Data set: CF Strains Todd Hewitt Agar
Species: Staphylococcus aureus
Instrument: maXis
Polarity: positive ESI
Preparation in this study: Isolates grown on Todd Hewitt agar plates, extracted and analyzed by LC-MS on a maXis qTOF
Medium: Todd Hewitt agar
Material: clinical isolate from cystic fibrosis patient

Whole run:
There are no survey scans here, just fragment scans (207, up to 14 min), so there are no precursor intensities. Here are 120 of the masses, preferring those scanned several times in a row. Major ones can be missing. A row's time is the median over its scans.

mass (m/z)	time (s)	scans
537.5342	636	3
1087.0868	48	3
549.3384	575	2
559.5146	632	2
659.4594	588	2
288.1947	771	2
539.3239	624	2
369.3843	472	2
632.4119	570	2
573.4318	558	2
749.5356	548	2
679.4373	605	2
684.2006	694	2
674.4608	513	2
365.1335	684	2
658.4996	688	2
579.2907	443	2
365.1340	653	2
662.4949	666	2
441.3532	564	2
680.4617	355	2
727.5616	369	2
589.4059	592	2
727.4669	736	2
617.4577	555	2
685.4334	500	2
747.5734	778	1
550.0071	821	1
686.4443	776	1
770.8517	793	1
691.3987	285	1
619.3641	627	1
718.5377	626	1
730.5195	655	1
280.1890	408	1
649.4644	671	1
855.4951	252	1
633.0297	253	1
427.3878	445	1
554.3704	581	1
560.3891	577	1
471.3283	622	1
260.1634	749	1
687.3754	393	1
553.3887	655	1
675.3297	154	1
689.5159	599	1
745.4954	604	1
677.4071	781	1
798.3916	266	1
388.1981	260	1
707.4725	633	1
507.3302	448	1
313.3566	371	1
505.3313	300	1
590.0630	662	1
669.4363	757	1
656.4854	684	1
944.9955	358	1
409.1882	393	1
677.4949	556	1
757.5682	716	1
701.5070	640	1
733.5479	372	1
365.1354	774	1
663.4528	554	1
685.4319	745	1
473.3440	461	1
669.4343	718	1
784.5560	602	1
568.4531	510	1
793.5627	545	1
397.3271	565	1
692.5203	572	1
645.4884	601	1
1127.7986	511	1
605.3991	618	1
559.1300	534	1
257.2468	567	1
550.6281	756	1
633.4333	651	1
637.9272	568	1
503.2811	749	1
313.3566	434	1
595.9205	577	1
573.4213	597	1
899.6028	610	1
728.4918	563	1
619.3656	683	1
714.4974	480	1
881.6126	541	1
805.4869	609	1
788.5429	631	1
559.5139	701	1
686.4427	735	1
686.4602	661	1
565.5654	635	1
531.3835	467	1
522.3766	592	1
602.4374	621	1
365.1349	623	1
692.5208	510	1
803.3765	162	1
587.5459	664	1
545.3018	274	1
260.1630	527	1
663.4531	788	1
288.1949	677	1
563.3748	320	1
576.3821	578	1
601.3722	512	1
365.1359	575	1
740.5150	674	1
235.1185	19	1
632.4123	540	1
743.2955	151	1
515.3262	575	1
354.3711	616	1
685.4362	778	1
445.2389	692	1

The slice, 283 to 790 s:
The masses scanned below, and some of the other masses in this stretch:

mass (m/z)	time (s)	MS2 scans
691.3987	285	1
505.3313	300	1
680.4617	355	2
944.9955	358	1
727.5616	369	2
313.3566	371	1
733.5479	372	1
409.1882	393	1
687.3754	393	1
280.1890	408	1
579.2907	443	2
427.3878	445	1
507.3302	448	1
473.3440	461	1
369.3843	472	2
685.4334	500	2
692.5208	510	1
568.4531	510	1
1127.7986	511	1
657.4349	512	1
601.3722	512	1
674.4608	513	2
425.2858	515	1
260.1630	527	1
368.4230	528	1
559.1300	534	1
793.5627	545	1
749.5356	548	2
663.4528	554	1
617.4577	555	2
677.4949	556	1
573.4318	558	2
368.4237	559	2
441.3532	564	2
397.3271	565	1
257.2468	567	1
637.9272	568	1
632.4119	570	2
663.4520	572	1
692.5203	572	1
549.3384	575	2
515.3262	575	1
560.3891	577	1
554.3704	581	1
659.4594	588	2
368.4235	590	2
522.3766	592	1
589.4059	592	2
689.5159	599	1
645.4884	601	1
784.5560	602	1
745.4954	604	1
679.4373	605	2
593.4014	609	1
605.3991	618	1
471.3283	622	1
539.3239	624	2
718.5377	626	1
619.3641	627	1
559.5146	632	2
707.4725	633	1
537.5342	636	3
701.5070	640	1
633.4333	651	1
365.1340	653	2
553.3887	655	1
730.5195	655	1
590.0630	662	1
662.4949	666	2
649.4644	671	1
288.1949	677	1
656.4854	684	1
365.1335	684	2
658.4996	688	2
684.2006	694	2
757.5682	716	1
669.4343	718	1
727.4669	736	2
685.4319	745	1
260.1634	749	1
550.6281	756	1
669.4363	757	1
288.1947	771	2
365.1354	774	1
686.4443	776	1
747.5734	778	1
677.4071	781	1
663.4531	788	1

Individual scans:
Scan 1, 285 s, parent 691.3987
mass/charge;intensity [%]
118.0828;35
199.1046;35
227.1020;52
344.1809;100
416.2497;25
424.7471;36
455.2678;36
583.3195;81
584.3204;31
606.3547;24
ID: Formula C39H47FN10O ([M+H]+), rings plus double bonds: 21. No structure assigned.
Fragment ions: 227.1020 C11H11N6+; 344.1809 C24H23FN+; 416.2497 C27H31FN3+; 583.3195 C37H39N6O+

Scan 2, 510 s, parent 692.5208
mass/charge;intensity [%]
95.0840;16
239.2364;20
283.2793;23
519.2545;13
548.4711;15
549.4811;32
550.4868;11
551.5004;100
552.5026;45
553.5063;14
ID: Level 3: PE 32:0 | C37H74NO8P | [M+H]+. Sum composition; the individual chains are not resolved.
Fragment ions: 95.0840 C7H11+; 239.2364 C16H31O+; 551.5004 C35H67O4+

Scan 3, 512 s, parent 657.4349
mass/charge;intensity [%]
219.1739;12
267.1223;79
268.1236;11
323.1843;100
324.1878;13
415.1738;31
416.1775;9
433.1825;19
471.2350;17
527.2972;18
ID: [M+H]+ of C39H60O8; best candidate, uncertain: CC(C)(C)c1cc(CCC(=O)OCC(CO)(CO)COC(=O)CCc2cc(C(C)(C)C)c(O)c(C(C)(C)C)c2)cc(C(C)(C)C)c1O.
Fragment ions: 219.1739 C15H23O+; 267.1223 C14H19O5+; 323.1843 C18H27O5+; 415.1738 C23H27O7+; 433.1825 C23H29O8+; 471.2350 C27H35O7+; 527.2972 C31H43O7+
Possible structures for C39H60O8 [M+H]+ (probability): CC(C)(C)c1cc(CCC(=O)OCC(CO)(CO)COC(=O)CCc2cc(C(C)(C)C)c(O)c(C(C)(C)C)c2)cc(C(C)(C)C)c1O 0.64; CC(C)(C)c1cc(CCC(=O)OCC(C)(COC(=O)CCc2cc(C(C)(C)C)c(O)c(C(C)(C)C)c2)C(O)O)cc(C(C)(C)C)c1O 0.07; something else 0.29

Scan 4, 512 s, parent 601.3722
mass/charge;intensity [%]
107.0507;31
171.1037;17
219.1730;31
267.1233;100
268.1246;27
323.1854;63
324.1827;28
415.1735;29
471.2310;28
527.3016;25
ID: Best ion formula, uncertain: C35H53O8+. A better scan would help confirm this.

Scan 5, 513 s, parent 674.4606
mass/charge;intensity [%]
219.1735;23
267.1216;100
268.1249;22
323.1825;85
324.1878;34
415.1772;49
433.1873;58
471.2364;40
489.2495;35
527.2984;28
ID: Appears at about the same time as scan 3, and the two masses fit one molecule, C39H60O8, as [M+H]+ there and [M+NH4]+ here. Likely CC(C)(C)c1cc(CCC(=O)OCC(CO)(CO)COC(=O)CCc2cc(C(C)(C)C)c(O)c(C(C)(C)C)c2)cc(C(C)(C)C)c1O (C39H60O8, [M+NH4]+).
Fragment ions: 219.1735 C15H23O+; 267.1216 C14H19O5+; 323.1825 C18H27O5+; 433.1873 C23H29O8+; 489.2495 C27H37O8+
Possible structures for C39H60O8 [M+NH4]+ (probability): CC(C)(C)c1cc(CCC(=O)OCC(CO)(CO)COC(=O)CCc2cc(C(C)(C)C)c(O)c(C(C)(C)C)c2)cc(C(C)(C)C)c1O 0.75; something else 0.25

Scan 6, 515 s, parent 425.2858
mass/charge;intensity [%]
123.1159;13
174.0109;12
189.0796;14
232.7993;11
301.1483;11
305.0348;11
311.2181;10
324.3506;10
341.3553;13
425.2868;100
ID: Best ion formula, uncertain: C22H42NaO6+. A better scan would help confirm this.

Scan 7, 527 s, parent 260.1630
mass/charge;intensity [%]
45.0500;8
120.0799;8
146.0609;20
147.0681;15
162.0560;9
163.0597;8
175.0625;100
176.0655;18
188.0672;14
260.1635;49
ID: Tentatively 2-heptyl-3-hydroxy-4(1H)-Quinolone, CCCCCCCc1nc2ccccc2c(O)c1O or a related isomer (C16H21NO2, [M+H]+). Likely class: Quinolines and derivatives.
Fragment ions: 120.0799 C8H10N+; 146.0609 C9H8NO+; 260.1635 C16H22NO2+ (precursor)
Possible structures for C16H21NO2 [M+H]+ (probability): 2-heptyl-3-hydroxy-4(1H)-Quinolone, CCCCCCCc1nc2ccccc2c(O)c1O 0.43; something else 0.57

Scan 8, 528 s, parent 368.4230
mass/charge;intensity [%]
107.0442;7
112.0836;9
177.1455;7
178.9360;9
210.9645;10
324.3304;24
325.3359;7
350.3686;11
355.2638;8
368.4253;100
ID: Best ion formula, uncertain: C25H54N+. A better scan would help confirm this.

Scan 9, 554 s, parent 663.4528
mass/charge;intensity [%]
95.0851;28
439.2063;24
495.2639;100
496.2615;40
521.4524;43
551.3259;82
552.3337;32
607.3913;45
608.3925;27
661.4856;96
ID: Likely formula C42H63O4P ([M+H]+, ion C42H64O4P+). Likely class: Organic phosphoric acids and derivatives.
Fragment ions: 95.0851 C7H11+; 495.2639 C30H40O4P+; 551.3259 C34H48O4P+; 607.3913 C38H56O4P+ (loss of C4H8)
Possible structures for C42H63O4P [M+H]+ (probability): Tris(2,4-di-tert-butylphenyl)phosphate, CC(C)(C)c1ccc(OP(=O)(Oc2ccc(C(C)(C)C)cc2C(C)(C)C)Oc2ccc(C(C)(C)C)cc2C(C)(C)C)c(C(C)(C)C)c1 0.43; tris(2,6-ditert-butylphenyl) phosphate, CC(C)(C)c1cccc(C(C)(C)C)c1OP(=O)(Oc1c(C(C)(C)C)cccc1C(C)(C)C)Oc1c(C(C)(C)C)cccc1C(C)(C)C 0.08; something else 0.49

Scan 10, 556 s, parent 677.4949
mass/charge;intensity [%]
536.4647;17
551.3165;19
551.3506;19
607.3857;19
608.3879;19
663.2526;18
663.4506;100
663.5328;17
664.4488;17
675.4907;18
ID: Unknown.

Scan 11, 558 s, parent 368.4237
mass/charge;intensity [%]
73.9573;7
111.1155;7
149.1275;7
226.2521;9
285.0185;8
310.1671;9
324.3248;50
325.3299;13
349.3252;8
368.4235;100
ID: Best ion formula, uncertain: C25H54N+. A better scan would help confirm this.

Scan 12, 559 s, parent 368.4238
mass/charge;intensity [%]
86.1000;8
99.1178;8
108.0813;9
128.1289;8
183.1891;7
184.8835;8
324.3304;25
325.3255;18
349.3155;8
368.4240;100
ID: Best ion formula, uncertain: C25H54N+. A better scan would help confirm this.

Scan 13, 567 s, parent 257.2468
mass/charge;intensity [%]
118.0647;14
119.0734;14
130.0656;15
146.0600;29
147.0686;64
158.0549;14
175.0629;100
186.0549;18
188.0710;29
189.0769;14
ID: Best ion formula, uncertain: C16H33O2+. A better scan would help confirm this. Some main peaks are unassigned, so the spectrum may be mixed.

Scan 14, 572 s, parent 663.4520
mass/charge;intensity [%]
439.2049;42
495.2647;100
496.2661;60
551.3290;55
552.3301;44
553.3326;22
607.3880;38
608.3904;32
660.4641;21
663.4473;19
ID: [M+H]+ of C42H63O4P; best candidate, uncertain: Tris(2,4-di-tert-butylphenyl)phosphate, CC(C)(C)c1ccc(OP(=O)(Oc2ccc(C(C)(C)C)cc2C(C)(C)C)Oc2ccc(C(C)(C)C)cc2C(C)(C)C)c(C(C)(C)C)c1. Likely class: Organic phosphoric acids and derivatives.
Fragment ions: 439.2049 C26H32O4P+; 495.2647 C30H40O4P+; 551.3290 C34H48O4P+; 607.3880 C38H56O4P+ (loss of C4H8); 663.4473 C42H64O4P+ (precursor)
Possible structures for C42H63O4P [M+H]+ (probability): Tris(2,4-di-tert-butylphenyl)phosphate, CC(C)(C)c1ccc(OP(=O)(Oc2ccc(C(C)(C)C)cc2C(C)(C)C)Oc2ccc(C(C)(C)C)cc2C(C)(C)C)c(C(C)(C)C)c1 0.55; something else 0.45

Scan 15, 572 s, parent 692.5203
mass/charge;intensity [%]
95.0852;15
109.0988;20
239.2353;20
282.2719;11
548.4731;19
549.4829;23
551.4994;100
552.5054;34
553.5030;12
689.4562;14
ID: [M+H]+ of PE 32:0, C37H74NO8P (rule-based lipid annotation).
Fragment ions: 95.0852 C7H11+; 239.2353 C16H31O+; 549.4829 C35H65O4+; 551.4994 C35H67O4+

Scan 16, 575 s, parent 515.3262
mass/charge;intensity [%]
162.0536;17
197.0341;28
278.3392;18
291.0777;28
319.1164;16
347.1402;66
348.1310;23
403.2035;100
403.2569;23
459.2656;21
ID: Best ion formula, uncertain: C31H48O4P+. A better scan would help confirm this.

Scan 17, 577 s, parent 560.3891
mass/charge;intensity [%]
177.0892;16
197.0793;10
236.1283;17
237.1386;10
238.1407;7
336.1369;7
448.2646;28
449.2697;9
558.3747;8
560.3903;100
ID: Best ion formula, uncertain: C31H55NNaO6+. A better scan would help confirm this.

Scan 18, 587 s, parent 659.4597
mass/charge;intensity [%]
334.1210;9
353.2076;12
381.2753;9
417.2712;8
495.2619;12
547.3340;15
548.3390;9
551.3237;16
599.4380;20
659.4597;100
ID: Likely formula C36H64N2O7 ([M+Na]+, ion C36H64N2NaO7+). A better scan would help confirm this.
Fragment ions: 547.3340 C28H48N2NaO7+; 599.4380 C34H60N2NaO5+ (loss of C2H4O2); 659.4597 C36H64N2NaO7+ (precursor)

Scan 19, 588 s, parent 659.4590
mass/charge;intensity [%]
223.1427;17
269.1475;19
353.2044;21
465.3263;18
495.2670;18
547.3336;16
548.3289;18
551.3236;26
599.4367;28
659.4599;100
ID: Likely formula C36H64N2O7 ([M+Na]+, ion C36H64N2NaO7+). A better scan would help confirm this.
Fragment ions: 465.3263 C24H46N2NaO5+; 547.3336 C28H48N2NaO7+; 599.4367 C34H60N2NaO5+ (loss of C2H4O2); 659.4599 C36H64N2NaO7+ (precursor)

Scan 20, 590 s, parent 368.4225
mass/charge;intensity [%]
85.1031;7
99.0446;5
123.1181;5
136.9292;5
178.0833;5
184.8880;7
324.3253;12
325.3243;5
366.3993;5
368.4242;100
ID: Best ion formula, uncertain: C25H54N+. A better scan would help confirm this.

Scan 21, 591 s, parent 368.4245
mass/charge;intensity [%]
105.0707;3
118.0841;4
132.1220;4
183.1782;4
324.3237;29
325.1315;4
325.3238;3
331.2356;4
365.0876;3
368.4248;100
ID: Best ion formula, uncertain: C25H54N+. A better scan would help confirm this.

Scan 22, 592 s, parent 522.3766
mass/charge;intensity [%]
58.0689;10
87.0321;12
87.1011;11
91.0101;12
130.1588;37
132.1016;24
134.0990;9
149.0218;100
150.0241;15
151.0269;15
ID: Best ion formula, uncertain: C30H52NO6+. A better scan would help confirm this.
Fragment ions: 130.1588 C8H20N+; 132.1016 C6H14NO2+; 149.0218 C8H5O3+

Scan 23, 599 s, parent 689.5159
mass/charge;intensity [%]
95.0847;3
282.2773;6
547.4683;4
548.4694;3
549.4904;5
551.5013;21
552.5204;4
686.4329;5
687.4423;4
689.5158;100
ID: Best ion formula, uncertain: C38H74O8P+. A better scan would help confirm this.
Fragment ions: 95.0847 C7H11+; 547.4683 C35H63O4+; 549.4904 C35H65O4+; 551.5013 C35H67O4+; 689.5158 C38H74O8P+ (precursor)

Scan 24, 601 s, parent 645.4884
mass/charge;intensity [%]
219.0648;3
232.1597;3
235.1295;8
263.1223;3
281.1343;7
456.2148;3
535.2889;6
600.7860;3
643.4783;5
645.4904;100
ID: Best ion formula, uncertain: C34H70NaO9+. This ion alone may not settle the call.

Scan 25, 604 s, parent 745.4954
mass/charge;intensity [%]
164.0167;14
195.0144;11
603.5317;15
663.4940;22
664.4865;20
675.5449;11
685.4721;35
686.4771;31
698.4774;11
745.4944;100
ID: Neutral losses: C2H4O2 to 685.4721.

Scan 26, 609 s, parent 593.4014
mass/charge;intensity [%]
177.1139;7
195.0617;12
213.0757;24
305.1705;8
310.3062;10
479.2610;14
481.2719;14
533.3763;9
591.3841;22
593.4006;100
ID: Likely formula C32H58O8 ([M+Na]+, ion C32H58NaO8+). A better scan would help confirm this.
Fragment ions: 195.0617 C8H12NaO4+; 213.0757 C10H13O5+; 305.1705 C16H26NaO4+; 479.2610 C24H40NaO8+; 481.2719 C24H42NaO8+; 533.3763 C30H54NaO6+ (loss of C2H4O2); 593.4006 C32H58NaO8+ (precursor)
Possible structures for C32H58O8 [M+Na]+ (probability): tris(2-ethylhexyl) 2-acetyloxypropane-1,2,3-tricarboxylate, CCCCC(CC)COC(=O)CC(CC(=O)OCC(CC)CCCC)(OC(C)=O)C(=O)OCC(CC)CCCC 0.24; something else 0.76

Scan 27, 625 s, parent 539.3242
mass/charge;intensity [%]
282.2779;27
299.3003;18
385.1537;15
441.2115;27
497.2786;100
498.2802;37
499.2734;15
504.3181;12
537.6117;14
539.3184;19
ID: Ion formula C31H49NaO4P+; adduct and structure open. This ion alone may not settle the call.

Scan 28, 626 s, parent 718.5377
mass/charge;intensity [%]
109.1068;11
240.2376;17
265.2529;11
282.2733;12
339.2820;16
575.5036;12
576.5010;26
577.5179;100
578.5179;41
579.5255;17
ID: [M+H]+ of PE 34:1, C39H76NO8P (rule-based lipid annotation). Only the total of carbons and double bonds is known.
Fragment ions: 265.2529 C18H33O+; 575.5036 C37H67O4+; 577.5179 C37H69O4+

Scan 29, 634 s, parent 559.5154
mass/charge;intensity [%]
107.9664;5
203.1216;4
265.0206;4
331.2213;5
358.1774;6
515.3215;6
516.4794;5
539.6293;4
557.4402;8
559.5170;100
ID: Best ion formula, uncertain: C34H68N2NaO2+. This ion alone may not settle the call.

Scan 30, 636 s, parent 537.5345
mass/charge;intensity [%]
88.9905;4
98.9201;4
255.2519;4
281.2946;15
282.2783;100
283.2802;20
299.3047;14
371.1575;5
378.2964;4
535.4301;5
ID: Tentatively N-[2-(hexadecanoylamino)ethyl]hexadecanamide, CCCCCCCCCCCCCCCC(=O)NCCNC(=O)CCCCCCCCCCCCCCC or a related isomer (C34H68N2O2, [M+H]+). Likely class: Fatty Acyls.
Fragment ions: 281.2946 C18H37N2+; 282.2783 C18H36NO+; 299.3047 C18H39N2O+

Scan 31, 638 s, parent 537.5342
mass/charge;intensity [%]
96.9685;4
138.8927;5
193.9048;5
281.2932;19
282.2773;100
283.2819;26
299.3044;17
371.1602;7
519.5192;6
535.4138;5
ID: Best ion formula, uncertain: C34H69N2O2+. A better scan would help confirm this.
Fragment ions: 281.2932 C18H37N2+; 282.2773 C18H36NO+; 299.3044 C18H39N2O+; 519.5192 C34H67N2O+ (loss of H2O)
Possible structures for C34H68N2O2 [M+H]+ (probability): N-[2-(hexadecanoylamino)ethyl]hexadecanamide, CCCCCCCCCCCCCCCC(=O)NCCNC(=O)CCCCCCCCCCCCCCC 0.21; 2-hexyl-N-[2-(2-hexyldecanoylamino)ethyl]decanamide, CCCCCCCCC(CCCCCC)C(=O)NCCNC(=O)C(CCCCCC)CCCCCCCC 0.04; something else 0.75

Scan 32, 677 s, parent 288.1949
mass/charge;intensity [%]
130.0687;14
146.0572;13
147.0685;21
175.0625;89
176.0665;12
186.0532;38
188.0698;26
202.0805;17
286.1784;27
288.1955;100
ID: Ion formula C18H26NO2+; adduct and structure open. Likely class: Quinolines and derivatives.
Fragment ions: 188.0698 C11H10NO2+; 288.1955 C18H26NO2+ (precursor)

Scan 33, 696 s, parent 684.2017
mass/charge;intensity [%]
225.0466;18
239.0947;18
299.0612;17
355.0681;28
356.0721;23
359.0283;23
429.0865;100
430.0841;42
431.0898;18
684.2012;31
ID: Reads as siloxane background ion. A better scan would help confirm this.

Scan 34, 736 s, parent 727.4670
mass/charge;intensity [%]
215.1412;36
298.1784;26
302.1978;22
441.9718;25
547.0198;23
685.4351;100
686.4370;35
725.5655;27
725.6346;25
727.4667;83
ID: No confident match or formula.

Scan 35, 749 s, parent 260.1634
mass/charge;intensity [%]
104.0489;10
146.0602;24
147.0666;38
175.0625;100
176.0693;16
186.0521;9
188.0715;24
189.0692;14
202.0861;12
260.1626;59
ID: [M+H]+ of C16H21NO2. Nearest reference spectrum 2-heptyl-3-hydroxy-4(1H)-Quinolone, Oc1c(CCCCCCC)[nH]c2ccccc2c1=O; the fit is partial, so an isomer is as likely. Class: Organoheterocyclic compounds / Quinolines and derivatives.
Fragment ions: 104.0489 C7H6N+; 146.0602 C9H8NO+; 176.0693 C10H10NO2+ (loss of C6H12); 188.0715 C11H10NO2+ (loss of C5H12); 202.0861 C12H12NO2+ (loss of C4H10); 260.1626 C16H22NO2+ (precursor)

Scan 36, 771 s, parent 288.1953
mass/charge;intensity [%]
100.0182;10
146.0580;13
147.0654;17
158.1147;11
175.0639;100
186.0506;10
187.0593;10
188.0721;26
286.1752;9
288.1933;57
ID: Ion formula C18H26NO2+; adduct and structure open.

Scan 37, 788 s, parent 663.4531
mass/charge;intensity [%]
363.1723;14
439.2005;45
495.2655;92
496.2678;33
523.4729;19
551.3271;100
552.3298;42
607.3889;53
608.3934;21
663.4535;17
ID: C42H63O4P, [M+H]+: Tris(2,4-di-tert-butylphenyl)phosphate or an isomer (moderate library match). CC(C)(C)c1ccc(OP(=O)(Oc2ccc(C(C)(C)C)cc2C(C)(C)C)Oc2ccc(C(C)(C)C)cc2C(C)(C)C)c(C(C)(C)C)c1.
Fragment ions: 439.2005 C26H32O4P+; 495.2655 C30H40O4P+; 551.3271 C34H48O4P+; 607.3889 C38H56O4P+ (loss of C4H8); 663.4535 C42H64O4P+ (precursor)

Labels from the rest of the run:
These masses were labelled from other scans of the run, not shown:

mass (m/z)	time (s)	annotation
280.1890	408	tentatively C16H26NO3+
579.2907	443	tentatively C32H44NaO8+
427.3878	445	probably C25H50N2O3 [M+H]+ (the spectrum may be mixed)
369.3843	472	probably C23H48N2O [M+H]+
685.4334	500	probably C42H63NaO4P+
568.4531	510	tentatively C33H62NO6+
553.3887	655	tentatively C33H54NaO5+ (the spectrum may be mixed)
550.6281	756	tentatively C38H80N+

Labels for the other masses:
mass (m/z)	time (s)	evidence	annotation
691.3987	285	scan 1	probably C39H47FN10O [M+H]+
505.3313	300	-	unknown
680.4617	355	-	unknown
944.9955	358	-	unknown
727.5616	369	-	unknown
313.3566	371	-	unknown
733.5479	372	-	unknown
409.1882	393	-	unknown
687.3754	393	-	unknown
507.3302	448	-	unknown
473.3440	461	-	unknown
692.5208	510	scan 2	PE 32:0, C37H74NO8P [M+H]+
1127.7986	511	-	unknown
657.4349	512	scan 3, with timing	probably [M+H]+ of the molecule that gives 674.4608 (C39H60O8), usually a lab contaminant
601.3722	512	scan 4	tentatively C35H53O8+
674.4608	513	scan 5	likely CC(C)(C)c1cc(CCC(=O)OCC(CO)(CO)COC(=O)CCc2cc(C(C)(C)C)c(O)c(C(C)(C)C)c2)cc(C(C)(C)C)c1O, C39H60O8 [M+NH4]+, usually a lab contaminant
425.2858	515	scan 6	tentatively C22H42NaO6+
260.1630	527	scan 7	tentatively 2-heptyl-3-hydroxy-4(1H)-Quinolone or an isomer, C16H21NO2 [M+H]+
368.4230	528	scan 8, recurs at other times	tentatively C25H54N+ (perhaps background, or a peak's tail)
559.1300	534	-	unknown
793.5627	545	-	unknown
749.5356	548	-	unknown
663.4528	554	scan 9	probably C42H63O4P [M+H]+
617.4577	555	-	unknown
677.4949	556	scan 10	unknown
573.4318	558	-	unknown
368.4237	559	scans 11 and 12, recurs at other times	tentatively C25H54N+ (perhaps background, or a peak's tail)
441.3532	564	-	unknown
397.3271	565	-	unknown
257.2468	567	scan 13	tentatively C16H33O2+ (the spectrum may be mixed)
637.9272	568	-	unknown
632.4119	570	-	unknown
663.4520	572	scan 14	tentatively Tris(2,4-di-tert-butylphenyl)phosphate, C42H63O4P [M+H]+, usually a lab contaminant
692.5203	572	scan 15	PE 32:0, C37H74NO8P [M+H]+
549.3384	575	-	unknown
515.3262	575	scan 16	tentatively C31H48O4P+
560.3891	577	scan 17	tentatively C31H55NNaO6+
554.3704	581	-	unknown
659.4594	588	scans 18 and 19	probably C36H64N2O7 [M+Na]+
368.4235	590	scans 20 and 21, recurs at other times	tentatively C25H54N+ (perhaps background, or a peak's tail)
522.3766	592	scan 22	tentatively C30H52NO6+
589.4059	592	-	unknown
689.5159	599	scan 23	tentatively C38H74O8P+
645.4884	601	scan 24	tentatively C34H70NaO9+
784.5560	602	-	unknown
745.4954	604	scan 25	unknown
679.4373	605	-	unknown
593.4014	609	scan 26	probably C32H58O8 [M+Na]+
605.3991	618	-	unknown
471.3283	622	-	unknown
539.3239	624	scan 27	probably C31H49NaO4P+
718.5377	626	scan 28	PE 34:1, C39H76NO8P [M+H]+
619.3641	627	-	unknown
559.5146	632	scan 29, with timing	probably [M+Na]+ of the molecule that gives 537.5342 (tentatively N-[2-(hexadecanoylamino)ethyl]hexadecanamide or an isomer), usually a lab contaminant
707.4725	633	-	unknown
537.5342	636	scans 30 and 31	tentatively N-[2-(hexadecanoylamino)ethyl]hexadecanamide or an isomer, C34H68N2O2 [M+H]+, usually a lab contaminant
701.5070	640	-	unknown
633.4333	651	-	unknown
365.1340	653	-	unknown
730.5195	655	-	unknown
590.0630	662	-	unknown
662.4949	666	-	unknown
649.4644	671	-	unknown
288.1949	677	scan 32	C18H26NO2+
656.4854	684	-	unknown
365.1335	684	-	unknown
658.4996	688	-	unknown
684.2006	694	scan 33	probably a siloxane background ion
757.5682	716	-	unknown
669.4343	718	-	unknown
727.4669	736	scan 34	unknown
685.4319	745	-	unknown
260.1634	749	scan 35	tentatively 2-heptyl-3-hydroxy-4(1H)-Quinolone or an isomer, C16H21NO2 [M+H]+
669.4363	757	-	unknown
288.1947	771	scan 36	probably C18H26NO2+
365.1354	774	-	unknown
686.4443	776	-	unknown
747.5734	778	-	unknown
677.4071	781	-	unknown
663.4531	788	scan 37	tentatively Tris(2,4-di-tert-butylphenyl)phosphate or an isomer, C42H63O4P [M+H]+, usually a lab contaminant

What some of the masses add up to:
- At 513 s, 2 masses probably come from one molecule, likely CC(C)(C)c1cc(CCC(=O)OCC(CO)(CO)COC(=O)CCc2cc(C(C)(C)C)c(O)c(C(C)(C)C)c2)cc(C(C)(C)C)c1O (C39H60O8), usually a lab contaminant: 674.4608 [M+NH4]+ and 657.4349 [M+H]+.
- At 636 s, 2 masses probably come from one molecule, tentatively N-[2-(hexadecanoylamino)ethyl]hexadecanamide or an isomer (C34H68N2O2), usually a lab contaminant: 537.5342 [M+H]+ and 559.5146 [M+Na]+.